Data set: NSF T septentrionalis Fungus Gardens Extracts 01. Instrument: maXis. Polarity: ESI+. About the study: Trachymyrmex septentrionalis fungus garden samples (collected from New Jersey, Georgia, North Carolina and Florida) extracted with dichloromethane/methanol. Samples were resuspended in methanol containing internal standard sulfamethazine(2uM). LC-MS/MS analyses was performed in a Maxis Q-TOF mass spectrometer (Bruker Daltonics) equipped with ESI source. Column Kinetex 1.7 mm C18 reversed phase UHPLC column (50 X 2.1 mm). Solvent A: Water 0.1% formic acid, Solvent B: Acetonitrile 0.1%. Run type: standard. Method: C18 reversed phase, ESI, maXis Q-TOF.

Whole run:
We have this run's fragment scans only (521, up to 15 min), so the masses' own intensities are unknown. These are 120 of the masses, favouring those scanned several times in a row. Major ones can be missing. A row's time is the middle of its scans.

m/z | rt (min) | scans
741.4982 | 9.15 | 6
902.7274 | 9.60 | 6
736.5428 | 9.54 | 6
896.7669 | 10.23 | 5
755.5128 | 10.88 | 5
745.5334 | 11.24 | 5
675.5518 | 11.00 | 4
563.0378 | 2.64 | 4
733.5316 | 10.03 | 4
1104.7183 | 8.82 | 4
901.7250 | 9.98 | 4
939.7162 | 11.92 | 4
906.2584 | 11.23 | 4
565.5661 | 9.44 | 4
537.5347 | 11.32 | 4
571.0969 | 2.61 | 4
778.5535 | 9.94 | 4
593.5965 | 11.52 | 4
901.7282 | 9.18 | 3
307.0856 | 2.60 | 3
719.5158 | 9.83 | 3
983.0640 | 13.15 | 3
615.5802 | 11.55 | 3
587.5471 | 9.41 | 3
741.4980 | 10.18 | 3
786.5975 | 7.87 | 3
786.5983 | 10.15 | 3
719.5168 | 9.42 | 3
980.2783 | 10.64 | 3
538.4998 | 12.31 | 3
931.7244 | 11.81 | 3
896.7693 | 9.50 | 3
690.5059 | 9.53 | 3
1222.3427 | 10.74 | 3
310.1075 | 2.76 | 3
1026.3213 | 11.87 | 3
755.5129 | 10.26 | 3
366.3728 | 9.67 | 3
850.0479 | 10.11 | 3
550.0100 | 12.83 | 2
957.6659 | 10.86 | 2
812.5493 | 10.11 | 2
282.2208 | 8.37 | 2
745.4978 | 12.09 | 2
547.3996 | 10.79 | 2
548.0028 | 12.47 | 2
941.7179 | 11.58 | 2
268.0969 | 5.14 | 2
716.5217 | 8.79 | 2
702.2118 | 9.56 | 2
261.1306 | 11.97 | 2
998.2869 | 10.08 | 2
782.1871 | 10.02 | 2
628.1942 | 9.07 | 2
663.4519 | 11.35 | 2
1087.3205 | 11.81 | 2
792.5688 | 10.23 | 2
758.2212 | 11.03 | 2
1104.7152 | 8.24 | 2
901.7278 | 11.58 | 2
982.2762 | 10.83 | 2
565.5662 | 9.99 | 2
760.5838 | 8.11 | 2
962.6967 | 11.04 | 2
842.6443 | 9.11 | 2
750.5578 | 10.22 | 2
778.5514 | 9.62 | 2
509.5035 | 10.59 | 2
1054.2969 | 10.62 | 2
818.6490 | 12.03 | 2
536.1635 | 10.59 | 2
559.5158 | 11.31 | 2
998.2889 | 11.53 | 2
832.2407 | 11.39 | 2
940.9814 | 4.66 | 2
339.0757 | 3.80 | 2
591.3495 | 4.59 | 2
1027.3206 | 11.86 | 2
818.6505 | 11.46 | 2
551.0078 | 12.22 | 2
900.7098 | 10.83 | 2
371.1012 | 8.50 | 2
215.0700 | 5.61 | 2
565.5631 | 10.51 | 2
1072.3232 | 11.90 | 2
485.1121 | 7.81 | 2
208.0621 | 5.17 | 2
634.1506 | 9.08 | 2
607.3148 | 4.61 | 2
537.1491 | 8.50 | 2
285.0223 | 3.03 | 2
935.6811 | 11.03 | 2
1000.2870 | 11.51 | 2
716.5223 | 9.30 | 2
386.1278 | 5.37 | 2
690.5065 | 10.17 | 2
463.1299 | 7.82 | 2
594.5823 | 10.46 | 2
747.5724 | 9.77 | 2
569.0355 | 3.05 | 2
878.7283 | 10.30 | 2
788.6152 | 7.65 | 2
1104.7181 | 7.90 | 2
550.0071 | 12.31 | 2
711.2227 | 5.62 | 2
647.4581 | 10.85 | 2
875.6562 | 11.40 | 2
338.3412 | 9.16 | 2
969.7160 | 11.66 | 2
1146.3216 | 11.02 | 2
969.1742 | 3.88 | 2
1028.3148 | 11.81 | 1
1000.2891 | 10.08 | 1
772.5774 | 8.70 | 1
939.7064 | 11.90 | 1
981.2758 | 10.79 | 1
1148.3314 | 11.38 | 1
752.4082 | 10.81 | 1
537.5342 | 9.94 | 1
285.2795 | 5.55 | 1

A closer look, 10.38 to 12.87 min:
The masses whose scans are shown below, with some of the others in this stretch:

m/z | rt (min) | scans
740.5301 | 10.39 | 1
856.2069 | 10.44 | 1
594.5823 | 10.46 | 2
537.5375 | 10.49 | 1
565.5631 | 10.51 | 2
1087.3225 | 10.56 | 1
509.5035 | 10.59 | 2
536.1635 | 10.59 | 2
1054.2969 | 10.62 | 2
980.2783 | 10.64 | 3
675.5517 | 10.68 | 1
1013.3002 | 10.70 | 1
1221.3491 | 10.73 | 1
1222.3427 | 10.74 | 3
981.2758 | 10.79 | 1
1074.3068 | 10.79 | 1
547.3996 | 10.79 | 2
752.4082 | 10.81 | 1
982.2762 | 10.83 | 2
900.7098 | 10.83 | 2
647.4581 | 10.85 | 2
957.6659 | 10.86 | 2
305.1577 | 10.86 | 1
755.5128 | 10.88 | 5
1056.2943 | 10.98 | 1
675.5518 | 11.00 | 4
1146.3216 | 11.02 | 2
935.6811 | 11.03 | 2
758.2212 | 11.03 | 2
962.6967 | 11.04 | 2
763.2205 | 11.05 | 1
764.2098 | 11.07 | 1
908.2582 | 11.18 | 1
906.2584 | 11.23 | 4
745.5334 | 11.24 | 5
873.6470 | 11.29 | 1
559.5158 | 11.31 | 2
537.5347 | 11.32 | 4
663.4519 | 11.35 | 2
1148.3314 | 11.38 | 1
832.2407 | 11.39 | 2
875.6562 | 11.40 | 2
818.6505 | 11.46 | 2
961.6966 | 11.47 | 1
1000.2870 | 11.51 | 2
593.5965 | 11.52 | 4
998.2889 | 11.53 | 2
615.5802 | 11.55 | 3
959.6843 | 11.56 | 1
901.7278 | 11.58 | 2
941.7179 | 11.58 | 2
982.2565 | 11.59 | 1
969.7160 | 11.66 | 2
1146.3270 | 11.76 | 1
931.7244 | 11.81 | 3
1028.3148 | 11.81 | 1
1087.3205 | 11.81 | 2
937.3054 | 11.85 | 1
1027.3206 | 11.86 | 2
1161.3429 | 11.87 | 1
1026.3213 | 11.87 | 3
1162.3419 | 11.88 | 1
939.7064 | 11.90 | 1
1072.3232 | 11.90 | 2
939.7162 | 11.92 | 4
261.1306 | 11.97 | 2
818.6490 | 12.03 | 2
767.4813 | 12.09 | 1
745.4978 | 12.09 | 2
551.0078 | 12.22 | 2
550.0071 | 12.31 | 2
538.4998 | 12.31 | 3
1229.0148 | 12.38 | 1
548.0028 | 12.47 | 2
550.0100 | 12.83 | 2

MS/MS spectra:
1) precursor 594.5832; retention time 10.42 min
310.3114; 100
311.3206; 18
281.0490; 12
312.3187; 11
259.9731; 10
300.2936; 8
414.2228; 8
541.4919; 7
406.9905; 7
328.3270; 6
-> Ion formula probably C38H76NO3+. Estimated probability 0.58.
Assigned peaks: 310.3114 C20H40NO+

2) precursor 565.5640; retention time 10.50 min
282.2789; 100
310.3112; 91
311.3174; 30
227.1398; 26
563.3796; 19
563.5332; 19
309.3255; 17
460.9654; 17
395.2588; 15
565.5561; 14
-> [M+H]+ of C36H72N2O2; a weak lead is N-[2-(hexadecanoylamino)ethyl]octadecanamide, CCCCCCCCCCCCCCCCCC(=O)NCCNC(=O)CCCCCCCCCCCCCCC or something close to it. A better scan would help confirm this. Estimated probability 0.65.
Assigned peaks: 310.3112 C20H40NO+; 309.3255 C20H41N2+; 282.2789 C18H36NO+

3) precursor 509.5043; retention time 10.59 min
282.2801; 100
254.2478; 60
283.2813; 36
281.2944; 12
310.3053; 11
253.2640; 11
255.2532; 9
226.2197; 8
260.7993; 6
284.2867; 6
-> Ion formula probably C32H65N2O2+. A better scan would help confirm this. Estimated probability 0.72.
Assigned peaks: 282.2801 C18H36NO+; 281.2944 C18H37N2+; 254.2478 C16H32NO+; 253.2640 C16H33N2+

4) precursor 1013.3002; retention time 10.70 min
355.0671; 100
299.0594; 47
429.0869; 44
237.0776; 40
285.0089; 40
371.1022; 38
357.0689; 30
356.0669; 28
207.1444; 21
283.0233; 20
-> Likely siloxane background ion. A better scan would help confirm this. Estimated probability 0.92.

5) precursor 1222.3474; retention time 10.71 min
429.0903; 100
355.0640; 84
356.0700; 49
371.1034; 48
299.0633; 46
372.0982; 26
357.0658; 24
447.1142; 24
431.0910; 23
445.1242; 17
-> Likely siloxane background ion. Estimated probability 0.95.

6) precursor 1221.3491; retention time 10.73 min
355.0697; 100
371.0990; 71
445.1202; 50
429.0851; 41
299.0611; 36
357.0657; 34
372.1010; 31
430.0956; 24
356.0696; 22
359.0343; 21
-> Likely siloxane background ion. Estimated probability 0.95.

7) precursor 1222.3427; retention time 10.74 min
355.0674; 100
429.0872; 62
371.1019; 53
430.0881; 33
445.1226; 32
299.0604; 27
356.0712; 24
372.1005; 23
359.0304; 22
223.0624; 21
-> Likely siloxane background ion. Estimated probability 0.95.

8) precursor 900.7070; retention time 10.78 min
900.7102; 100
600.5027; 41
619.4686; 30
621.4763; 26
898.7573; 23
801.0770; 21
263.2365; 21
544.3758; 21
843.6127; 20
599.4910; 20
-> Ion formula probably C58H94NO6+.

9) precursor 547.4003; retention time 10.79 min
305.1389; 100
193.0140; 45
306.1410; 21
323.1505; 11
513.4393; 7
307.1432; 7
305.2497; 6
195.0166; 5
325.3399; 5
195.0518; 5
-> C33H55O6+; most likely C33H54O6 as [M+H]+. No structure assigned. A better scan would help confirm this. Estimated probability 0.91.
Possible structures for C33H54O6 [M+H]+ (probability): Tris(2-ethylhexyl)trimellitate, CCCCC(CC)COC(=O)c1ccc(C(=O)OCC(CC)CCCC)c(C(=O)OCC(CC)CCCC)c1, p=39%; trioctyl benzene-1,2,4-tricarboxylate, CCCCCCCCOC(=O)c1ccc(C(=O)OCCCCCCCC)c(C(=O)OCCCCCCCC)c1, p=28%; trioctan-2-yl benzene-1,2,4-tricarboxylate, CCCCCCC(C)OC(=O)c1ccc(C(=O)OC(C)CCCCCC)c(C(=O)OC(C)CCCCCC)c1, p=3%; none of these, p=30%
Assigned peaks: 305.1389 C17H21O5+

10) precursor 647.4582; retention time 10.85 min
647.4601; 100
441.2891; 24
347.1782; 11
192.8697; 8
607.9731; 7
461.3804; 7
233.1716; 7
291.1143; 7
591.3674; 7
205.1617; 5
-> [M+H]+ of C42H63O3P, probably Irgafos 168, CC(C)(C)c1ccc(OP(Oc2ccc(C(C)(C)C)cc2C(C)(C)C)Oc2ccc(C(C)(C)C)cc2C(C)(C)C)c(C(C)(C)C)c1.

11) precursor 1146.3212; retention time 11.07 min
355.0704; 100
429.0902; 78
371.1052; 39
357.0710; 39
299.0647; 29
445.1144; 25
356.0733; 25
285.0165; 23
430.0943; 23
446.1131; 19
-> Likely siloxane background ion. A better scan would help confirm this. Estimated probability 0.93.

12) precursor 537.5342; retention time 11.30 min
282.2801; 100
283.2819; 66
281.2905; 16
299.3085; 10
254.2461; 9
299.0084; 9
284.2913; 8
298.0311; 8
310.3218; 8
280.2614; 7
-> [M+H]+ of C34H68N2O2; a weak lead is N-[2-(hexadecanoylamino)ethyl]hexadecanamide, CCCCCCCCCCCCCCCC(=O)NCCNC(=O)CCCCCCCCCCCCCCC or something close to it. A better scan would help confirm this. Estimated probability 0.70.
Assigned peaks: 282.2801 C18H36NO+

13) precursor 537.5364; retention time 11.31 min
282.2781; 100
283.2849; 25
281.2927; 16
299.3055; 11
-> [M+H]+ of C34H68N2O2; a weak lead is N-[2-(hexadecanoylamino)ethyl]hexadecanamide, CCCCCCCCCCCCCCCC(=O)NCCNC(=O)CCCCCCCCCCCCCCC or something close to it. A better scan would help confirm this. Estimated probability 0.69.
Assigned peaks: 299.3055 C18H39N2O+; 282.2781 C18H36NO+

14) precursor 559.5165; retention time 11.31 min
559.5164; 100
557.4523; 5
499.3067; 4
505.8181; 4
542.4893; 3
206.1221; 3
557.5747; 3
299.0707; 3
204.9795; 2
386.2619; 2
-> Comes out with scan 12, and the two masses fit one molecule, C34H68N2O2, as [M+H]+ there and [M+Na]+ here. The ion is then C34H68N2NaO2+.

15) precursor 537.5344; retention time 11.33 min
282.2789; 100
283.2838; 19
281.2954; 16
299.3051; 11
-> [M+H]+ of C34H68N2O2; a weak lead is N-[2-(hexadecanoylamino)ethyl]hexadecanamide, CCCCCCCCCCCCCCCC(=O)NCCNC(=O)CCCCCCCCCCCCCCC or something close to it. Estimated probability 0.68.
Assigned peaks: 299.3051 C18H39N2O+; 282.2789 C18H36NO+; 281.2954 C18H37N2+

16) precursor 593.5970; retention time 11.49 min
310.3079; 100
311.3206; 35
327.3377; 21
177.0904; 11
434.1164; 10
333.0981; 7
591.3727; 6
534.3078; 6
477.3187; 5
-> Ion formula probably C38H77N2O2+. A better scan would help confirm this.

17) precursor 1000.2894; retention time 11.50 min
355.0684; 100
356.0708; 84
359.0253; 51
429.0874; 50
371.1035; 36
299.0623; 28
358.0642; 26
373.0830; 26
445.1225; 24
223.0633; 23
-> Likely siloxane background ion. A better scan would help confirm this. Estimated probability 0.93.

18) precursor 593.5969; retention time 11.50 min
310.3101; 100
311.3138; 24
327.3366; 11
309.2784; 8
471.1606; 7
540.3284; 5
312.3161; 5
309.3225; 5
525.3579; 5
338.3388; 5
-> C38H77N2O2+; most likely C38H76N2O2 as [M+H]+. No structure assigned. A better scan would help confirm this. Estimated probability 0.81.
Possible structures for C38H76N2O2 [M+H]+ (probability): CCCCCCCCCCCCCCCCCC(=O)NCCNC(=O)CCCCCCCCCCCCCCCCC, p=35%; CC(C)CCCCCCCCCCCCCCC(=O)NCCNC(=O)CCCCCCCCCCCCCCC(C)C, p=4%; none of these, p=61%
Assigned peaks: 327.3366 C20H43N2O+; 310.3101 C20H40NO+; 309.2784 C20H37O2+

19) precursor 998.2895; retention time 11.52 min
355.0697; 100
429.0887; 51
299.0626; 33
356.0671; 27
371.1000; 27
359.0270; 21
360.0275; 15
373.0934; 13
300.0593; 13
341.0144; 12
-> Likely siloxane background ion. Estimated probability 0.95.

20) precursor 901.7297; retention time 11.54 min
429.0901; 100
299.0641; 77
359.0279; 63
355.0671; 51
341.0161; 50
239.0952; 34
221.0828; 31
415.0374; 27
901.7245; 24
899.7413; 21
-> Ion formula probably C57H98NaO6+. A better scan would help confirm this. Some main peaks are unassigned, so the spectrum may be mixed.

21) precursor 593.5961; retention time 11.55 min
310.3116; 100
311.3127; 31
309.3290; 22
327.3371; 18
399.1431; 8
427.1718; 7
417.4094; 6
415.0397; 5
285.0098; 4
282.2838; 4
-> [M+H]+ of C38H76N2O2; a weak lead is CCCCCCCCCCCCCCCCCC(=O)NCCNC(=O)CCCCCCCCCCCCCCCCC or something close to it. A better scan would help confirm this. Estimated probability 0.52.
Assigned peaks: 327.3371 C20H43N2O+; 310.3116 C20H40NO+

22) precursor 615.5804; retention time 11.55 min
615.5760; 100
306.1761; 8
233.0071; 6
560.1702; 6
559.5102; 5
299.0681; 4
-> Comes out with scan 21, and the two masses fit one molecule, C38H76N2O2, as [M+H]+ there and [M+Na]+ here. The ion is then C38H76N2NaO2+.

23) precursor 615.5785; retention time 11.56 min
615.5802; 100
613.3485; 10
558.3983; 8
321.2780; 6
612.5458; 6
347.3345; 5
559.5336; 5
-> Elutes with scan 21, and together they fit one molecule, C38H76N2O2, as [M+H]+ there and [M+Na]+ here. That would make the ion C38H76N2NaO2+.

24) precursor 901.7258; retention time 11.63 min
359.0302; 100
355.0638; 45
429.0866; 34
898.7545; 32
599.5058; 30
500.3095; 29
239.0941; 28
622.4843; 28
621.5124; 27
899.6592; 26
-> Ion formula probably C57H98NaO6+.

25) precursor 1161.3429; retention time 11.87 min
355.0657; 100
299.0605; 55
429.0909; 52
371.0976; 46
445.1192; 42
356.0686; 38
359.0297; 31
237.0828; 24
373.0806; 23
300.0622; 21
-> Likely siloxane background ion. A better scan would help confirm this. Estimated probability 0.93.

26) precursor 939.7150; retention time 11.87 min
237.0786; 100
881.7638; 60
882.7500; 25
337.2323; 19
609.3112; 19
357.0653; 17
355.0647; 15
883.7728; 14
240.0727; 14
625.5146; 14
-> Ion formula probably C53H100N2O9P+.

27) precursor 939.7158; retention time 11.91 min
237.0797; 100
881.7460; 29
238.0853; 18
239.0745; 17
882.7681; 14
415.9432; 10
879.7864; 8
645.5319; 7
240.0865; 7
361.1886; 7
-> Ion formula probably C53H100N2O9P+.

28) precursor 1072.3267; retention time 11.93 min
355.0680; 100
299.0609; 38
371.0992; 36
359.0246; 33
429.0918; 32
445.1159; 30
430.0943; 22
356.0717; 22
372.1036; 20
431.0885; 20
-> Likely siloxane background ion. Estimated probability 0.95.

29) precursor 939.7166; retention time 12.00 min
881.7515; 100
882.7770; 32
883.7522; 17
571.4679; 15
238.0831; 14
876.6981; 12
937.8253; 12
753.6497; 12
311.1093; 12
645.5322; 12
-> Ion formula probably C53H100N2O9P+. Some main peaks are unassigned, so the spectrum may be mixed.

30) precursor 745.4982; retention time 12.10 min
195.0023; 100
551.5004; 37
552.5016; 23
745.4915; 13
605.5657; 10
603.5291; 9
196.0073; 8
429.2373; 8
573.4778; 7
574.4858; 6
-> Ion formula probably C38H75NaO10P+.
Assigned peaks: 745.4915 C38H75NaO10P+ precursor; 603.5291 C37H72NaO4+ (CH3O6P lost); 429.2373 C20H39NaO6P+; 195.0023 C3H9NaO6P+

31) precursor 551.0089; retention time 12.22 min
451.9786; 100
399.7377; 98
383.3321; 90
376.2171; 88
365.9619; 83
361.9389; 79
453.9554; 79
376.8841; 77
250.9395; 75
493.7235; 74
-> Likely inorganic or metal-containing ion. Estimated probability 0.65.

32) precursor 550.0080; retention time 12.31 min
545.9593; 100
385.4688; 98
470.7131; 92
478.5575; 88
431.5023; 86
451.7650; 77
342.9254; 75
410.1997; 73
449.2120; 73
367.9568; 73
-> Likely inorganic or metal-containing ion. Estimated probability 0.65.

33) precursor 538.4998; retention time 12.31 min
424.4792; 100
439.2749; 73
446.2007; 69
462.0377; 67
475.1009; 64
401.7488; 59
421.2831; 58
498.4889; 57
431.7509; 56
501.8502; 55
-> Likely inorganic or metal-containing ion. Estimated probability 0.65.

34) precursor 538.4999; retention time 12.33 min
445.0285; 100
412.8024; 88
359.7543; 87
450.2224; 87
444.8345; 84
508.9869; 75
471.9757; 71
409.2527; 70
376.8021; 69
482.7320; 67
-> Likely inorganic or metal-containing ion. Estimated probability 0.65.

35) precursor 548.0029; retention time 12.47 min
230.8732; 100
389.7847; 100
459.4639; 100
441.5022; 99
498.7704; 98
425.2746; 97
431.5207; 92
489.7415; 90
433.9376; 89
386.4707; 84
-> Likely inorganic or metal-containing ion. Estimated probability 0.65.

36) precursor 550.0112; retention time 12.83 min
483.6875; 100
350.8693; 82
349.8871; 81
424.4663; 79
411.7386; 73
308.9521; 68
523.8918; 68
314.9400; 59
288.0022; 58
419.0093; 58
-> Likely inorganic or metal-containing ion. Estimated probability 0.65.

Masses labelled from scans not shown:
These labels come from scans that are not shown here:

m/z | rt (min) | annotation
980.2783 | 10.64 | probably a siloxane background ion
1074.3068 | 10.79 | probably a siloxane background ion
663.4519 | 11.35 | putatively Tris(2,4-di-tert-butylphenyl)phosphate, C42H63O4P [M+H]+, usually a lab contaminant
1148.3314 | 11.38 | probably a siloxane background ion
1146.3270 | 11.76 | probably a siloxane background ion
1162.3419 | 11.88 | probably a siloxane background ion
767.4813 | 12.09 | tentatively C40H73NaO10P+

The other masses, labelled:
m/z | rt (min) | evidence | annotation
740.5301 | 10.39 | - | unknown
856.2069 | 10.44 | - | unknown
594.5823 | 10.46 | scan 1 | tentatively C38H76NO3+
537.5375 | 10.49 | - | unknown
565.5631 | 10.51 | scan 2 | tentatively N-[2-(hexadecanoylamino)ethyl]octadecanamide or an isomer, C36H72N2O2 [M+H]+, usually a lab contaminant
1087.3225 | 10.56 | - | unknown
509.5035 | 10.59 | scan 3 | tentatively C32H65N2O2+
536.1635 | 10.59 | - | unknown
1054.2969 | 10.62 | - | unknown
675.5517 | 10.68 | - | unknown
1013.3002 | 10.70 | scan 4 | probably a siloxane background ion
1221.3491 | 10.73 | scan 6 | probably a siloxane background ion
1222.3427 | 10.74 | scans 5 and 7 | probably a siloxane background ion
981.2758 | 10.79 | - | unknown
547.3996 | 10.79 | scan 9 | probably C33H54O6 [M+H]+
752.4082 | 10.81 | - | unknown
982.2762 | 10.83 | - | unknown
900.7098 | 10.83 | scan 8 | tentatively C58H94NO6+
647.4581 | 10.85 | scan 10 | likely Irgafos 168, C42H63O3P [M+H]+, usually a lab contaminant
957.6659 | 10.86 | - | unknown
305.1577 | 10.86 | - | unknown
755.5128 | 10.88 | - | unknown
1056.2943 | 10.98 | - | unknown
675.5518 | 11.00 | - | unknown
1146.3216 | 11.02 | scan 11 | probably a siloxane background ion
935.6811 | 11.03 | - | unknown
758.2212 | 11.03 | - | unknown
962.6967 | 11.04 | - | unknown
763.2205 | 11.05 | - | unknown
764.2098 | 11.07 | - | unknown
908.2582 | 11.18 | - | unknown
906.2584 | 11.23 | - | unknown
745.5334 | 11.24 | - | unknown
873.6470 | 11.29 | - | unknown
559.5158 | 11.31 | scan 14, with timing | probably [M+Na]+ of the molecule that gives 537.5347 (tentatively N-[2-(hexadecanoylamino)ethyl]hexadecanamide or an isomer), usually a lab contaminant
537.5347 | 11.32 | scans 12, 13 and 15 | tentatively N-[2-(hexadecanoylamino)ethyl]hexadecanamide or an isomer, C34H68N2O2 [M+H]+, usually a lab contaminant
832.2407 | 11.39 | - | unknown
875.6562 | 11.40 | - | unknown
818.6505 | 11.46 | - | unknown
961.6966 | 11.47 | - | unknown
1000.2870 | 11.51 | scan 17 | probably a siloxane background ion
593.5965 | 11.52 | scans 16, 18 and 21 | tentatively CCCCCCCCCCCCCCCCCC(=O)NCCNC(=O)CCCCCCCCCCCCCCCCC or an isomer, C38H76N2O2 [M+H]+, usually a lab contaminant
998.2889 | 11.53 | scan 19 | probably a siloxane background ion
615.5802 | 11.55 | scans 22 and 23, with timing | probably [M+Na]+ of the molecule that gives 593.5965 (C38H76N2O2), usually a lab contaminant
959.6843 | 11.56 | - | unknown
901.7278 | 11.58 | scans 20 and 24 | tentatively C57H98NaO6+ (the spectrum may be mixed)
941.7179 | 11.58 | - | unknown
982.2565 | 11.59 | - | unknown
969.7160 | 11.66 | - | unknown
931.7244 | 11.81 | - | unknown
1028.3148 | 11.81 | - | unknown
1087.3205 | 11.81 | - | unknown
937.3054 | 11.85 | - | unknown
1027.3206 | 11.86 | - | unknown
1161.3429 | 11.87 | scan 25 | probably a siloxane background ion
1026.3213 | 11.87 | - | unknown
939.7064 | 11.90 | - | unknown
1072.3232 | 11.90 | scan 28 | probably a siloxane background ion
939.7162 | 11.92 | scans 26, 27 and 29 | tentatively C53H100N2O9P+
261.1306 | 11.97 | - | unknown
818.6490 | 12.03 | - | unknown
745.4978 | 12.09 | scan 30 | tentatively C38H75NaO10P+
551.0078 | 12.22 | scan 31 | probably an inorganic or metal-containing ion
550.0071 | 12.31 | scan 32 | probably an inorganic or metal-containing ion
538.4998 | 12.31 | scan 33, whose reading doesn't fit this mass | unknown
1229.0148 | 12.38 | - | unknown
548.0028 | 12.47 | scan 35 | probably an inorganic or metal-containing ion
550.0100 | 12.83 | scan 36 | probably an inorganic or metal-containing ion

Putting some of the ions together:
- At 11.32 min, 2 masses probably come from one molecule, tentatively N-[2-(hexadecanoylamino)ethyl]hexadecanamide or an isomer (C34H68N2O2), usually a lab contaminant: 537.5347 [M+H]+ and 559.5158 [M+Na]+.
- At 11.52 min, 2 masses probably come from one molecule, tentatively CCCCCCCCCCCCCCCCCC(=O)NCCNC(=O)CCCCCCCCCCCCCCCCC or an isomer (C38H76N2O2), usually a lab contaminant: 593.5965 [M+H]+ and 615.5802 [M+Na]+.